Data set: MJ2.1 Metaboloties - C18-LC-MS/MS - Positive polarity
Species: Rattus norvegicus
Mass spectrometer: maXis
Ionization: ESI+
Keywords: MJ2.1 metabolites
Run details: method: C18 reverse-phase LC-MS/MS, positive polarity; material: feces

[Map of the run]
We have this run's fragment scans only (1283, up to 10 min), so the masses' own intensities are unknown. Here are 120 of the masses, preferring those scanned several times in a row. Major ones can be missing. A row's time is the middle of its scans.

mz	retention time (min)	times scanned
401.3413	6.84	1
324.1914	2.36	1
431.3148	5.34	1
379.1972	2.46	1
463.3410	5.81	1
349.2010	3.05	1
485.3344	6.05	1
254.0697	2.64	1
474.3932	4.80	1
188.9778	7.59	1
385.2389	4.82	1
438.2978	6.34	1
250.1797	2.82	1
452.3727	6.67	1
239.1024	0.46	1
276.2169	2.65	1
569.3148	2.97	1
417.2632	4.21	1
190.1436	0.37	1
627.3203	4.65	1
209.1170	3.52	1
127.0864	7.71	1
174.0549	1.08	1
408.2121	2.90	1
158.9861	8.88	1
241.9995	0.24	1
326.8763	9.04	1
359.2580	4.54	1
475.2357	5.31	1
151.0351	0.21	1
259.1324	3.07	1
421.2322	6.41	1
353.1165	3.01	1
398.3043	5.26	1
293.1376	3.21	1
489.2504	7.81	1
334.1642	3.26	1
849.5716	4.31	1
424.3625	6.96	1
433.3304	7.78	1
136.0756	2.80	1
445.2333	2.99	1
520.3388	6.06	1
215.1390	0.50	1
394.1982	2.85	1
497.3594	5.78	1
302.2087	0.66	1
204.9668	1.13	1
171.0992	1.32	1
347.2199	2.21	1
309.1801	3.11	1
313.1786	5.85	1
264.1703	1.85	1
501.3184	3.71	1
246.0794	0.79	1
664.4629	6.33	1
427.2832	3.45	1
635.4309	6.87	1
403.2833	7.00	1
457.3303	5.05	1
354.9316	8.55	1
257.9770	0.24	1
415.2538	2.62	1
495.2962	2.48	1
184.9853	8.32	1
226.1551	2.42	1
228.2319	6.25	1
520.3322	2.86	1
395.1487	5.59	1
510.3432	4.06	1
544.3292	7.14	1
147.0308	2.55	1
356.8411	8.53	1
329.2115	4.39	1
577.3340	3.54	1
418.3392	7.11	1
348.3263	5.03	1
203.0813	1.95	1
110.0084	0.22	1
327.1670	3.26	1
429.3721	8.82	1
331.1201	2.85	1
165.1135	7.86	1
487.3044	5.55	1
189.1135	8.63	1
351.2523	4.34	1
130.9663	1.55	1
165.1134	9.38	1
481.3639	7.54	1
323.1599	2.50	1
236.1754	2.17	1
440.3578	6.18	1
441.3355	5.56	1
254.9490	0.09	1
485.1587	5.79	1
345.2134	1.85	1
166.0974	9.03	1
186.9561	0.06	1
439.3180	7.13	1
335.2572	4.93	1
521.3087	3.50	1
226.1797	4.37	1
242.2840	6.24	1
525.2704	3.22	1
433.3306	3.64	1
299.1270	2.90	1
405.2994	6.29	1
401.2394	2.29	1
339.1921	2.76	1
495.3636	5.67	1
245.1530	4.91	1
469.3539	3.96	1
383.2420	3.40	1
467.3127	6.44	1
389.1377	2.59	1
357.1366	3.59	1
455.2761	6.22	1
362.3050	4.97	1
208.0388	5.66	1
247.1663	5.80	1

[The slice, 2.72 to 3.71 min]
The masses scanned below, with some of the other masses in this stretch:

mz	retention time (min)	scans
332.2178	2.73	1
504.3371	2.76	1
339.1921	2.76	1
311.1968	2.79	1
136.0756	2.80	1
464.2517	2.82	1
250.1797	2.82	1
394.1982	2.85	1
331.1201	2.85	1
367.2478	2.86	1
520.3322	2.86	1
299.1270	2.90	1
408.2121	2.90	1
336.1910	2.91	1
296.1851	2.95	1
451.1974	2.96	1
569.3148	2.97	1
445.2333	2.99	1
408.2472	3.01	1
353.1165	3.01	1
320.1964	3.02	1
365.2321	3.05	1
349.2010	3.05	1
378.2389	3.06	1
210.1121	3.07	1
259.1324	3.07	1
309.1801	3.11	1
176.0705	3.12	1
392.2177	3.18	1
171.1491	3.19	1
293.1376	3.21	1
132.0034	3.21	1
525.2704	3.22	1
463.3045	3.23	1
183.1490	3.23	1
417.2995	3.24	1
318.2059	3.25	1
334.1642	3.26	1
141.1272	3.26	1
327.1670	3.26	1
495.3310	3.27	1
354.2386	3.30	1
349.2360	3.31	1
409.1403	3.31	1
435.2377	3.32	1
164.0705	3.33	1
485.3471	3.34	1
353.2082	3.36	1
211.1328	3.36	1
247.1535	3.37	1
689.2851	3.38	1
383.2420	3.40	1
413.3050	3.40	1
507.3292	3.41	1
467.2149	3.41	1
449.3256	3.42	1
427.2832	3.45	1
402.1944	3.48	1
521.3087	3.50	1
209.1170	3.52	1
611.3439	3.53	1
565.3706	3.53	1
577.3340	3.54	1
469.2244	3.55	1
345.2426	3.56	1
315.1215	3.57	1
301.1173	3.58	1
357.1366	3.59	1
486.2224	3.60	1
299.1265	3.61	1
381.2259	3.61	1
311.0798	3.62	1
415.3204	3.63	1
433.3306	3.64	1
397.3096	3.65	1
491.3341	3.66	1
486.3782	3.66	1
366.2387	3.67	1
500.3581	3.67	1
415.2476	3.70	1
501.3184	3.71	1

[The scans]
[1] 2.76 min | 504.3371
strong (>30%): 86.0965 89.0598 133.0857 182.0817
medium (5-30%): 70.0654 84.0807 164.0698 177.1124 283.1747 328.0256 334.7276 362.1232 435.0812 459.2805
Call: Ion formula C22H50NO11+; adduct and structure open. Confidence 0.95. Class: Organooxygen compounds. A better scan would help confirm this.
Assigned peaks:
- 459.2805: C20H43O11+ (C2H7N lost)
- 283.1747: C12H27O7+
- 182.0817: C9H12NO3+
- 177.1124: C8H17O4+
- 164.0698: C9H10NO2+
- 133.0857: C6H13O3+
- 89.0598: C4H9O2+

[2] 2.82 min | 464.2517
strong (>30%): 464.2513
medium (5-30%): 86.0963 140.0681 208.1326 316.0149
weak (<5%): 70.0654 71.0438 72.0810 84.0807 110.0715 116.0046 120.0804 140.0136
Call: Likely formula C25H35N3O4 ([M+Na]+, ion C25H35N3NaO4+). Confidence 0.91. Class: Phenols. Another ion of the same compound would help confirm this.
Assigned peaks:
- 464.2513: C25H35N3NaO4+ precursor
- 208.1326: C12H18NO2+
- 140.0681: C5H11NNaO2+
- 120.0804: C8H10N+
- 110.0715: C5H8N3+
- 86.0963: C5H12N+
- 84.0807: C5H10N+
- 72.0810: C4H10N+
- 70.0654: C4H8N+

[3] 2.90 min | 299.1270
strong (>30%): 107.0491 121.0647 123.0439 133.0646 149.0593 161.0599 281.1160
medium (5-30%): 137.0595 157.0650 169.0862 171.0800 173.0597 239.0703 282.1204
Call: Ion formula C18H19O4+; adduct and structure open. Confidence 1.00.
Assigned peaks:
- 281.1160: C18H17O3+ (H2O lost)
- 239.0703: C15H11O3+ (C3H8O lost)
- 173.0597: C11H9O2+ (C7H10O2 lost)
- 171.0800: C12H11O+ (C6H8O3 lost)
- 169.0862: C9H13O3+ (C9H6O lost)
- 161.0599: C10H9O2+ (C8H10O2 lost)
- 157.0650: C11H9O+ (C7H10O3 lost)
- 149.0593: C9H9O2+ (C9H10O2 lost)
- 137.0595: C8H9O2+ (C10H10O2 lost)
- 133.0646: C9H9O+ (C9H10O3 lost)
- 123.0439: C7H7O2+ (C11H12O2 lost)
- 121.0647: C8H9O+ (C10H10O3 lost)
- 107.0491: C7H7O+ (C11H12O3 lost)

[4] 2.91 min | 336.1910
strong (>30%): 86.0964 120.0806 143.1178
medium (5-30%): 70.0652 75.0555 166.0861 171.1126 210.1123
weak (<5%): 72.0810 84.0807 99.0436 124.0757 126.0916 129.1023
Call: Likely formula C17H25N3O4 ([M+H]+, ion C17H26N3O4+). Confidence 0.97.
Assigned peaks:
- 210.1123: C11H16NO3+ (C6H10N2O lost)
- 171.1126: C8H15N2O2+ (C9H11NO2 lost)
- 166.0861: C9H12NO2+ (C8H14N2O2 lost)
- 143.1178: C7H15N2O+ (C10H11NO3 lost)
- 120.0806: C8H10N+
- 86.0964: C5H12N+
- 84.0807: C5H10N+
- 75.0555: C2H7N2O+
- 72.0810: C4H10N+
- 70.0652: C4H8N+
Chance of each structure for C17H25N3O4 [M+H]+:
- Gly-Leu-Phe, CC(C)CC(NC(=O)CN)C(=O)NC(Cc1ccccc1)C(=O)O 0.20
- Leu-Gly-Phe, CC(C)CC(N)C(=O)NCC(=O)NC(Cc1ccccc1)C(=O)O 0.05
- Val-Ala-Phe, CC(NC(=O)C(N)C(C)C)C(=O)NC(Cc1ccccc1)C(=O)O 0.04
- something else 0.71

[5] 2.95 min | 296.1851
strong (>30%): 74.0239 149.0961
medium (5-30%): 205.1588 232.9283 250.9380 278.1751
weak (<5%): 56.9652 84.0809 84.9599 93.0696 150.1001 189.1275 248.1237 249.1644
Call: Likely formula C16H25NO4 ([M+H]+, ion C16H26NO4+). Confidence 0.89.
Assigned peaks:
- 278.1751: C16H24NO3+ (H2O lost)
- 205.1588: C14H21O+ (C2H5NO3 lost)
- 149.0961: C10H13O+ (C6H13NO3 lost)
- 74.0239: C2H4NO2+

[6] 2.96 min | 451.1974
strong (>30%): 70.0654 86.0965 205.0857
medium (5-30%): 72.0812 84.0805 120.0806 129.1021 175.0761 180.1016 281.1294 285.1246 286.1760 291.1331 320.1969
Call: Ion formula probably C24H27N4O5+. Confidence 0.60.
Assigned peaks:
- 291.1331: C15H19N2O4+ (C9H8N2O lost)
- 285.1246: C19H15N3+•
- 281.1294: C17H17N2O2+ (C7H10N2O3 lost)
- 205.0857: C12H13O3+
- 180.1016: C10H14NO2+
- 175.0761: C11H11O2+
- 129.1021: C6H13N2O+
- 120.0806: C8H10N+
- 86.0965: C5H12N+
- 84.0805: C5H10N+
- 72.0812: C4H10N+
- 70.0654: C4H8N+

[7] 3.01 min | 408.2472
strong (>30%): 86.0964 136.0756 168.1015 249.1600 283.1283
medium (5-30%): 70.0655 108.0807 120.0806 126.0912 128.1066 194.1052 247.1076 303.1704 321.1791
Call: Likely formula C21H33N3O5 ([M+H]+, ion C21H34N3O5+). Confidence 0.96.
Assigned peaks:
- 303.1704: C17H23N2O3+ (C4H11NO2 lost)
- 283.1283: C13H19N2O5+ (C8H15N lost)
- 249.1600: C14H21N2O2+ (C7H13NO3 lost)
- 247.1076: C13H15N2O3+ (C8H19NO2 lost)
- 194.1052: C10H14N2O2+•
- 168.1015: C9H14NO2+
- 136.0756: C8H10NO+
- 128.1066: C7H14NO+
- 126.0912: C7H12NO+
- 120.0806: C8H10N+
- 108.0807: C7H10N+
- 86.0964: C5H12N+
- 70.0655: C4H8N+

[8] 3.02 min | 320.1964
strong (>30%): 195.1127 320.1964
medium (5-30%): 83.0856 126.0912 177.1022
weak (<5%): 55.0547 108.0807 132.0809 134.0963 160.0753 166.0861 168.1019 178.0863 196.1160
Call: Ion formula probably C17H26N3O3+. Another ion of the same compound would help confirm this. Confidence 0.55.
Assigned peaks:
- 320.1964: C17H26N3O3+ precursor
- 195.1127: C10H15N2O2+ (C7H11NO lost)
- 177.1022: C10H13N2O+ (C7H13NO2 lost)
- 168.1019: C9H14NO2+ (C8H12N2O lost)
- 160.0753: C10H10NO+ (C7H16N2O2 lost)
- 126.0912: C7H12NO+ (C10H14N2O2 lost)
- 108.0807: C7H10N+
- 83.0856: C6H11+
- 55.0547: C4H7+

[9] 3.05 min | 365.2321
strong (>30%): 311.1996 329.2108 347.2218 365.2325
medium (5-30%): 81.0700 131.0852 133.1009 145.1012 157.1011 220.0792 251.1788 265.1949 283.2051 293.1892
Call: Likely formula C21H32O5 ([M+H]+, ion C21H33O5+). Confidence 0.85.
Assigned peaks:
- 365.2325: C21H33O5+ precursor
- 347.2218: C21H31O4+ (H2O lost)
- 329.2108: C21H29O3+ (2 H2O lost)
- 311.1996: C21H27O2+ (3 H2O lost)
- 293.1892: C21H25O+
- 283.2051: C20H27O+
- 265.1949: C20H25+
- 251.1788: C19H23+
- 157.1011: C12H13+
- 145.1012: C11H13+
- 133.1009: C10H13+
- 131.0852: C10H11+
- 81.0700: C6H9+
Chance of each structure for C21H32O5 [M+H]+:
- 3a,11b,21-Trihydroxy-20-oxo-5b-pregnan-18-al, CC12CCC(O)CC1CCC1C2C(O)CC2(C=O)C(C(=O)CO)CCC12 0.27
- Tetrahydrocortisone, CC12CCC(O)CC1CCC1C2C(=O)CC2(C)C1CCC2(O)C(=O)CO 0.16
- Tetrahydroaldosterone, CC12CCC(O)CC1CCC1C2C2CC3(C(O)O2)C(C(=O)CO)CCC13 0.05
- something else 0.52

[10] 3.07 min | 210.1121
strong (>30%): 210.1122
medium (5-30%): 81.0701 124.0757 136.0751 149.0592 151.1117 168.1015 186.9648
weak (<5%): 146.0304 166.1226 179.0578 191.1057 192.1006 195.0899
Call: Likely formula C11H15NO3 ([M+H]+, ion C11H16NO3+). Confidence 0.78.
Assigned peaks:
- 210.1122: C11H16NO3+ precursor
- 195.0899: C10H13NO3+•
- 168.1015: C9H14NO2+ (C2H2O lost)
- 166.1226: C10H16NO+ (CO2 lost)
- 151.1117: C10H15O+ (CHNO2 lost)
- 149.0592: C9H9O2+ (C2H7NO lost)
- 136.0751: C8H10NO+ (C3H6O2 lost)
- 124.0757: C7H10NO+ (C4H6O2 lost)
- 81.0701: C6H9+ (C5H7NO3 lost)

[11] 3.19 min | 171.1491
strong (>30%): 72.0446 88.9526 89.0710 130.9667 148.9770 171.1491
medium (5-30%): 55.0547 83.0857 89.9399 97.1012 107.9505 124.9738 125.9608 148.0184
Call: Ion formula probably C9H19N2O+.

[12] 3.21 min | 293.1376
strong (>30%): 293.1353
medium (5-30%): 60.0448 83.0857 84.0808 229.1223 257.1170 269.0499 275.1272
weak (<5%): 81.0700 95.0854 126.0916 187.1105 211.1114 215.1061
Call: Losses from the precursor: H2O to 275.1272, 2 H2O to 257.1170, CH2O2 + H2O to 229.1223. Small ions: 126.0916 C7H12NO+, 95.0854 C7H11+, 84.0808 C5H10N+, 83.0857 C6H11+, 81.0700 C6H9+, 60.0448 C2H6NO+. Possible markers: 84.0808 (lysine or pipecolate immonium). No confident formula. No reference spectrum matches.

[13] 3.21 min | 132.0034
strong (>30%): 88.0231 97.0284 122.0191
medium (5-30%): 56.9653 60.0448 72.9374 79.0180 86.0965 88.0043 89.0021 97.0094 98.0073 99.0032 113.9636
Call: No confident formula. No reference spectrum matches.

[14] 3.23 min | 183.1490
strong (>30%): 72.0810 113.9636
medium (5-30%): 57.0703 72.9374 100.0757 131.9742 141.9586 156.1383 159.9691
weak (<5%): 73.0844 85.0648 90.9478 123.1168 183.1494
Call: Likely formula C10H18N2O ([M+H]+, ion C10H19N2O+). Confidence 0.97.
Assigned peaks:
- 183.1494: C10H19N2O+ precursor
- 156.1383: C9H18NO+ (HCN lost)
- 100.0757: C5H10NO+ (C5H9N lost)
- 72.0810: C4H10N+ (C6H9NO lost)
- 57.0703: C4H9+ (C6H10N2O lost)

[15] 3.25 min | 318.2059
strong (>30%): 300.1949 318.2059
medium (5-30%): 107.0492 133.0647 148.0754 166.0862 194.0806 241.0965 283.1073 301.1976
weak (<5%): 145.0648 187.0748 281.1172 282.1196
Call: Ion formula C19H28NO3+; adduct and structure open. Confidence 0.99.
Assigned peaks:
- 318.2059: C19H28NO3+ precursor
- 300.1949: C19H26NO2+ (H2O lost)
- 194.0806: C10H12NO3+ (C9H16 lost)
- 166.0862: C9H12NO2+ (C10H16O lost)
- 148.0754: C9H10NO+ (C10H18O2 lost)
- 145.0648: C10H9O+ (C9H19NO2 lost)
- 133.0647: C9H9O+ (C10H19NO2 lost)
- 107.0492: C7H7O+

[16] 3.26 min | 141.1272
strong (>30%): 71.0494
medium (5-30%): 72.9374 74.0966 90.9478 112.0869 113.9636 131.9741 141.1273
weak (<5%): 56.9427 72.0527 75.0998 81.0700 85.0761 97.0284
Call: Likely formula C9H16O ([M+H]+, ion C9H17O+). Confidence 0.98. Class: Organooxygen compounds.
Assigned peaks:
- 141.1273: C9H17O+ precursor
- 71.0494: C4H7O+ (C5H10 lost)
Chance of each structure for C9H16O [M+H]+:
- 3-nonen-2-one, CCCCCC=CC(C)=O 0.47
- nona-1,3-dien-1-ol, CCCCCC=CC=CO 0.09
- 6-methylocta-1,3-dien-1-ol, CCC(C)CC=CC=CO 0.07
- 6-methyloct-3-en-2-one, CCC(C)CC=CC(C)=O 0.03
- something else 0.34

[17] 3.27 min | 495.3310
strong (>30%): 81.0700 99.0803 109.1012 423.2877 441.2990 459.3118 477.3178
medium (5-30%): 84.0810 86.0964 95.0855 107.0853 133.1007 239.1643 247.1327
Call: Precursor ion composition C28H47O7+; no structure assigned.
Assigned peaks:
- 459.3118: C28H43O5+ (2 H2O lost)
- 441.2990: C28H41O4+ (3 H2O lost)
- 423.2877: C28H39O3+
- 247.1327: C15H19O3+
- 239.1643: C14H23O3+
- 133.1007: C10H13+
- 109.1012: C8H13+
- 107.0853: C8H11+
- 99.0803: C6H11O+
- 95.0855: C7H11+
- 81.0700: C6H9+

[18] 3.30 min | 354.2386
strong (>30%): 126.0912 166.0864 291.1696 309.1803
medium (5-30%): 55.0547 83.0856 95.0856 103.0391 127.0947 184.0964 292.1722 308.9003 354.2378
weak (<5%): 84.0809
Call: Ion formula C18H32N3O4+; adduct and structure open. Confidence 0.96.
Assigned peaks:
- 354.2378: C18H32N3O4+ precursor
- 309.1803: C16H25N2O4+ (C2H7N lost)
- 291.1696: C16H23N2O3+
- 184.0964: C9H14NO3+ (C9H18N2O lost)
- 166.0864: C9H12NO2+ (C9H20N2O2 lost)
- 126.0912: C7H12NO+
- 103.0391: C4H7O3+
- 95.0856: C7H11+
- 84.0809: C5H10N+
- 83.0856: C6H11+
- 55.0547: C4H7+

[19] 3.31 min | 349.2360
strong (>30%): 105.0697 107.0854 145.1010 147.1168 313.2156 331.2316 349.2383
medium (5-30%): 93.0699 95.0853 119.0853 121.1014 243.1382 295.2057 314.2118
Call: Tentatively Alfadolone, CC12CC(=O)C3C(CCC4CC(O)CCC43C)C1CCC2C(=O)CO or a related isomer (C21H32O4, [M+H]+). Confidence 0.66.
Assigned peaks:
- 349.2383: C21H33O4+ precursor
- 313.2156: C21H29O2+ (2 H2O lost)
- 295.2057: C21H27O+ (3 H2O lost)
- 147.1168: C11H15+
- 145.1010: C11H13+
- 121.1014: C9H13+
- 119.0853: C9H11+
- 107.0854: C8H11+
- 105.0697: C8H9+
- 95.0853: C7H11+
- 93.0699: C7H9+
Chance of each structure for C21H32O4 [M+H]+:
- Alfadolone, CC12CC(=O)C3C(CCC4CC(O)CCC43C)C1CCC2C(=O)CO 0.45
- CC(=O)C1(O)CCC2C3CCC4CC(O)CCC4(C)C3C(=O)CC21C 0.20
- CC(=O)C1CCC2C3CCC4CC(O)C(O)CC4(C)C3C(=O)CC12C 0.07
- something else 0.28

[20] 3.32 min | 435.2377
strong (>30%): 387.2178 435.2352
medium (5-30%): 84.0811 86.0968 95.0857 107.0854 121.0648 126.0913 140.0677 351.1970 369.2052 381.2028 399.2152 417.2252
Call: Small ions: 126.0913 C7H12NO+, 121.0648 C8H9O+, 107.0854 C8H11+, 95.0857 C7H11+, 86.0968 C5H12N+, 84.0811 C5H10N+. Possible markers: 86.0968 (leucine or isoleucine immonium), 84.0811 (lysine or pipecolate immonium). No confident formula. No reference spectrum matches.

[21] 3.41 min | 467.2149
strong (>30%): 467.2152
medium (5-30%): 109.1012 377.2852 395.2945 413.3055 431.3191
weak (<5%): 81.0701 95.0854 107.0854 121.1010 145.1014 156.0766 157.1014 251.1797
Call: Small ions: 157.1014 C12H13+, 156.0766 C6H10N3O2+, 145.1014 C11H13+, 121.1010 C9H13+, 109.1012 C8H13+, 107.0854 C8H11+, 95.0854 C7H11+, 81.0701 C6H9+. No confident formula. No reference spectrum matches.

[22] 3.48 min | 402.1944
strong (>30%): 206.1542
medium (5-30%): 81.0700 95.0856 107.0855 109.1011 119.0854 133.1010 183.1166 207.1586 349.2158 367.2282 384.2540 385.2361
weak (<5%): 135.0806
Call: Small ions: 133.1010 C10H13+, 119.0854 C9H11+, 109.1011 C8H13+, 107.0855 C8H11+, 95.0856 C7H11+, 81.0700 C6H9+. Tentative formulas, best first: C19H32NO6S+, score 0.14. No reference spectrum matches.

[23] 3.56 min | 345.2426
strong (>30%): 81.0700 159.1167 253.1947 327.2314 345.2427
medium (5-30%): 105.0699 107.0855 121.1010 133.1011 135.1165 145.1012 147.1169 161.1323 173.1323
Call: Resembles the [M+H]+ spectrum of androstanedione (CC12CCC3C(CCC4CC(=O)CCC43C)C1CCC2=O, m/z 289.2162); the precursor differs by +C3H4O. That gives C22H32O3 ([M+H]+). The formula is firmer than the structure.
Assigned peaks:
- 345.2427: C22H33O3+ precursor
- 327.2314: C22H31O2+ (H2O lost)
- 253.1947: C19H25+ (C3H8O3 lost)
- 173.1323: C13H17+ (C9H16O3 lost)
- 161.1323: C12H17+ (C10H16O3 lost)
- 159.1167: C12H15+ (C10H18O3 lost)
- 147.1169: C11H15+ (C11H18O3 lost)
- 145.1012: C11H13+
- 135.1165: C10H15+
- 133.1011: C10H13+
- 121.1010: C9H13+
- 107.0855: C8H11+
- 105.0699: C8H9+
- 81.0700: C6H9+

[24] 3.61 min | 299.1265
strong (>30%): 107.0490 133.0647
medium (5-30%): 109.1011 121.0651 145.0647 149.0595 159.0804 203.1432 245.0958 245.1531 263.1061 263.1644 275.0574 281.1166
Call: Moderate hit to Enterolactone, O=C1OCC(Cc2cccc(O)c2)C1Cc1cccc(O)c1; C18H18O4 as [M+H]+. The formula is firmer than the structure. Class: Lignans, neolignans and related compounds > Furanoid lignans.
Assigned peaks:
- 281.1166: C18H17O3+ (H2O lost)
- 263.1061: C18H15O2+ (2 H2O lost)
- 245.0958: C18H13O+ (3 H2O lost)
- 159.0804: C11H11O+ (C7H8O3 lost)
- 149.0595: C9H9O2+ (C9H10O2 lost)
- 145.0647: C10H9O+ (C8H10O3 lost)
- 133.0647: C9H9O+ (C9H10O3 lost)
- 121.0651: C8H9O+ (C10H10O3 lost)
- 107.0490: C7H7O+ (C11H12O3 lost)

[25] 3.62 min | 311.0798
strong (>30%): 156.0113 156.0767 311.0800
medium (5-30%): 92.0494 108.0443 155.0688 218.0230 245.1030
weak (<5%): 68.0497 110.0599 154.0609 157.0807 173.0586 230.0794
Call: Sulfadimethoxine, C12H14N4O4S, [M+H]+, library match (level 2). SMILES COc1cc(NS(=O)(=O)c2ccc(N)cc2)nc(OC)n1 Could also be Sulfadoxine (COc1ncnc(NS(=O)(=O)c2ccc(N)cc2)c1OC). (Benzene and substituted derivatives).
Assigned peaks:
- 311.0800: C12H15N4O4S+ precursor
- 245.1030: C12H13N4O2+ (H2O2S lost)
- 218.0230: C6H8N3O4S+ (C6H7N lost)
- 156.0767: C6H10N3O2+ (C6H5NO2S lost)
- 156.0113: C6H6NO2S+ (C6H9N3O2 lost)
- 154.0609: C6H8N3O2+ (C6H7NO2S lost)
- 110.0599: C6H8NO+
- 108.0443: C6H6NO+
- 92.0494: C6H6N+

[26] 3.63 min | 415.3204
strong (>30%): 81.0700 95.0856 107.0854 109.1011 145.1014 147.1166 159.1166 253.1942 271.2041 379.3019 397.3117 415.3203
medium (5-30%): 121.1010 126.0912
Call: Ion formula C27H43O3+; adduct and structure open. Confidence 1.00.
Assigned peaks:
- 415.3203: C27H43O3+ precursor
- 397.3117: C27H41O2+ (H2O lost)
- 253.1942: C19H25+ (C8H18O3 lost)
- 159.1166: C12H15+
- 147.1166: C11H15+
- 145.1014: C11H13+
- 121.1010: C9H13+
- 109.1011: C8H13+
- 107.0854: C8H11+
- 95.0856: C7H11+
- 81.0700: C6H9+

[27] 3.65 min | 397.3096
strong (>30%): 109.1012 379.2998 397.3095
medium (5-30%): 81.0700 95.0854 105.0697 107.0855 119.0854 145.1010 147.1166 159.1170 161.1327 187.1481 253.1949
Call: Ion formula C27H41O2+; adduct and structure open. Confidence 1.00. Class: Steroids and steroid derivatives.
Assigned peaks:
- 397.3095: C27H41O2+ precursor
- 379.2998: C27H39O+ (H2O lost)
- 253.1949: C19H25+ (C8H16O2 lost)
- 187.1481: C14H19+
- 161.1327: C12H17+
- 159.1170: C12H15+
- 147.1166: C11H15+
- 145.1010: C11H13+
- 119.0854: C9H11+
- 109.1012: C8H13+
- 107.0855: C8H11+
- 105.0697: C8H9+
- 95.0854: C7H11+
- 81.0700: C6H9+

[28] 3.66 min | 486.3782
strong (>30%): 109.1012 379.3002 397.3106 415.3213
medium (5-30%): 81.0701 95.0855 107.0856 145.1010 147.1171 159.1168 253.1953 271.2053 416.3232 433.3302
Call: Likely formula C27H48O6 ([M+NH4]+, ion C27H52NO6+). Confidence 0.96. Class: Steroids and steroid derivatives.
Assigned peaks:
- 433.3302: C27H45O4+ (2 H2O + NH3 lost)
- 415.3213: C27H43O3+
- 397.3106: C27H41O2+
- 253.1953: C19H25+
- 159.1168: C12H15+
- 147.1171: C11H15+
- 145.1010: C11H13+
- 109.1012: C8H13+
- 107.0856: C8H11+
- 95.0855: C7H11+
- 81.0701: C6H9+

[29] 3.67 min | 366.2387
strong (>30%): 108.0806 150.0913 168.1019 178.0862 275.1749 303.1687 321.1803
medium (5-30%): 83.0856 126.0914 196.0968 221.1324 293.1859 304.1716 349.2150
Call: Best formula C19H31N3O4 as [M+H]+; not identified further.
Assigned peaks:
- 321.1803: C17H25N2O4+ (C2H7N lost)
- 293.1859: C16H25N2O3+ (C3H7NO lost)
- 275.1749: C16H23N2O2+ (C3H9NO2 lost)
- 221.1324: C17H17+
- 196.0968: C10H14NO3+ (C9H18N2O lost)
- 178.0862: C10H12NO2+ (C9H20N2O2 lost)
- 168.1019: C9H14NO2+ (C10H18N2O2 lost)
- 150.0913: C9H12NO+
- 126.0914: C7H12NO+
- 108.0806: C7H10N+
- 83.0856: C6H11+

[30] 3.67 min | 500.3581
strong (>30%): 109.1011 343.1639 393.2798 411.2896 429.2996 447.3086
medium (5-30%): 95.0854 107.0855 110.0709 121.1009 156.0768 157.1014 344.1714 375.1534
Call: Likely formula C27H46O7 ([M+NH4]+, ion C27H50NO7+). Confidence 0.96.
Assigned peaks:
- 447.3086: C27H43O5+ (2 H2O + NH3 lost)
- 429.2996: C27H41O4+
- 411.2896: C27H39O3+
- 344.1714: C16H26NO7+ (C11H24 lost)
- 157.1014: C12H13+
- 121.1009: C9H13+
- 109.1011: C8H13+
- 107.0855: C8H11+
- 95.0854: C7H11+

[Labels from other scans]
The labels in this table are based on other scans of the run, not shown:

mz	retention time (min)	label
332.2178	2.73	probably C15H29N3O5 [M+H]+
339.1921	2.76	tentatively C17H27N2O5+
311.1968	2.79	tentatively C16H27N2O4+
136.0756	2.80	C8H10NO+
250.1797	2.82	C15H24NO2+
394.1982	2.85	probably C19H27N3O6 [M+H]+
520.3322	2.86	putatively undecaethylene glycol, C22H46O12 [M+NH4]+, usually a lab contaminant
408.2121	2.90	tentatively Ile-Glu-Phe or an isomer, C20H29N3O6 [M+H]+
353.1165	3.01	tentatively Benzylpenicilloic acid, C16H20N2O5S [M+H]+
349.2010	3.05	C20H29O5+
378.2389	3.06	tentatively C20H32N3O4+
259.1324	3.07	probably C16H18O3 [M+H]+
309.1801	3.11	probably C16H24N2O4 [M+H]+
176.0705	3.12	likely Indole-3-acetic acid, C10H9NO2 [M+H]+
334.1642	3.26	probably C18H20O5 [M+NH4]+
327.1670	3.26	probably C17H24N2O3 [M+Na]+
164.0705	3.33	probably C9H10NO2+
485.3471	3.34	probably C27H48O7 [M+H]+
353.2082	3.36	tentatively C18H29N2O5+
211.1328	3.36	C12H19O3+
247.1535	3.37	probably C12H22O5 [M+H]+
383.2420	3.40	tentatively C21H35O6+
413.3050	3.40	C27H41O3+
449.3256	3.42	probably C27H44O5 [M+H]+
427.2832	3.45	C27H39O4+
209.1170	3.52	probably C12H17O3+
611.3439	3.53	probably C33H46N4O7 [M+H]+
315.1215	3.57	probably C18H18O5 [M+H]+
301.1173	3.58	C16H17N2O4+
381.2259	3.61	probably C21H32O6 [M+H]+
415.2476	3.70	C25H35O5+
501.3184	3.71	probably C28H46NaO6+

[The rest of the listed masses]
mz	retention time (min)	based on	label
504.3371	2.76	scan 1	probably C22H50NO11+
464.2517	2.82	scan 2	probably C25H35N3O4 [M+Na]+
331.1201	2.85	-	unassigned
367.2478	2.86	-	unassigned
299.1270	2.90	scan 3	C18H19O4+
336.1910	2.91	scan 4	probably C17H25N3O4 [M+H]+
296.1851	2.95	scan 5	probably C16H25NO4 [M+H]+
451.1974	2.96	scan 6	tentatively C24H27N4O5+
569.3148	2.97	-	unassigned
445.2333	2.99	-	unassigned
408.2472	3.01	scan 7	probably C21H33N3O5 [M+H]+
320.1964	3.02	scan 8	tentatively C17H26N3O3+
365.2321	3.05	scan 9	probably C21H32O5 [M+H]+
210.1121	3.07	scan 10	probably C11H15NO3 [M+H]+
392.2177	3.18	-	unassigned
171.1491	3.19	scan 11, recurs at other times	tentatively C9H19N2O+ (perhaps background, or a peak's tail)
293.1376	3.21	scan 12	unassigned
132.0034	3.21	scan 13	unassigned
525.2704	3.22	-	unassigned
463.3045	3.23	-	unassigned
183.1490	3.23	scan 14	probably C10H18N2O [M+H]+
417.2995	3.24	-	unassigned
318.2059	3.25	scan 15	C19H28NO3+
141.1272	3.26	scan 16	probably C9H16O [M+H]+
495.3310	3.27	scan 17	C28H47O7+
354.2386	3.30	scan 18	C18H32N3O4+
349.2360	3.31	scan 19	tentatively Alfadolone or an isomer, C21H32O4 [M+H]+
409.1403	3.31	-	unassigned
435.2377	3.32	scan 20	unassigned
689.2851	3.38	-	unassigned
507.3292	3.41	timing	probably [M+Na]+ of the molecule that gives 485.3471 (C27H48O7)
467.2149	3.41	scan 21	unassigned
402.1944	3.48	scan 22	unassigned
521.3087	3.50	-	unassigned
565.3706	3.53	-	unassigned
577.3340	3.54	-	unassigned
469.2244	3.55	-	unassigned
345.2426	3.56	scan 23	probably C22H32O3 [M+H]+
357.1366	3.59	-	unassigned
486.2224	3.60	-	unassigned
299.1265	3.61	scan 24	tentatively Enterolactone or an isomer, C18H18O4 [M+H]+
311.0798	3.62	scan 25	putatively Sulfadimethoxine or an isomer, C12H14N4O4S [M+H]+, often an added standard
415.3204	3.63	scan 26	C27H43O3+
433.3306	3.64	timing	probably [M+H-2H2O]+ of the molecule that gives 486.3782 (C27H48O6)
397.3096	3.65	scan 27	C27H41O2+
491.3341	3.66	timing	probably [M+Na]+ of the molecule that gives 486.3782 (C27H48O6)
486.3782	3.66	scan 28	probably C27H48O6 [M+NH4]+
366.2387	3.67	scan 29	probably C19H31N3O4 [M+H]+
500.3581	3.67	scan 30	probably C27H46O7 [M+NH4]+

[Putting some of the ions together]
- At 3.34 min, 2 masses probably come from one molecule, C27H48O7: 485.3471 [M+H]+ and 507.3292 [M+Na]+.
- At 3.66 min, 3 masses probably come from one molecule, C27H48O6: 486.3782 [M+NH4]+, 491.3341 [M+Na]+ and 433.3306 [M+H-2H2O]+.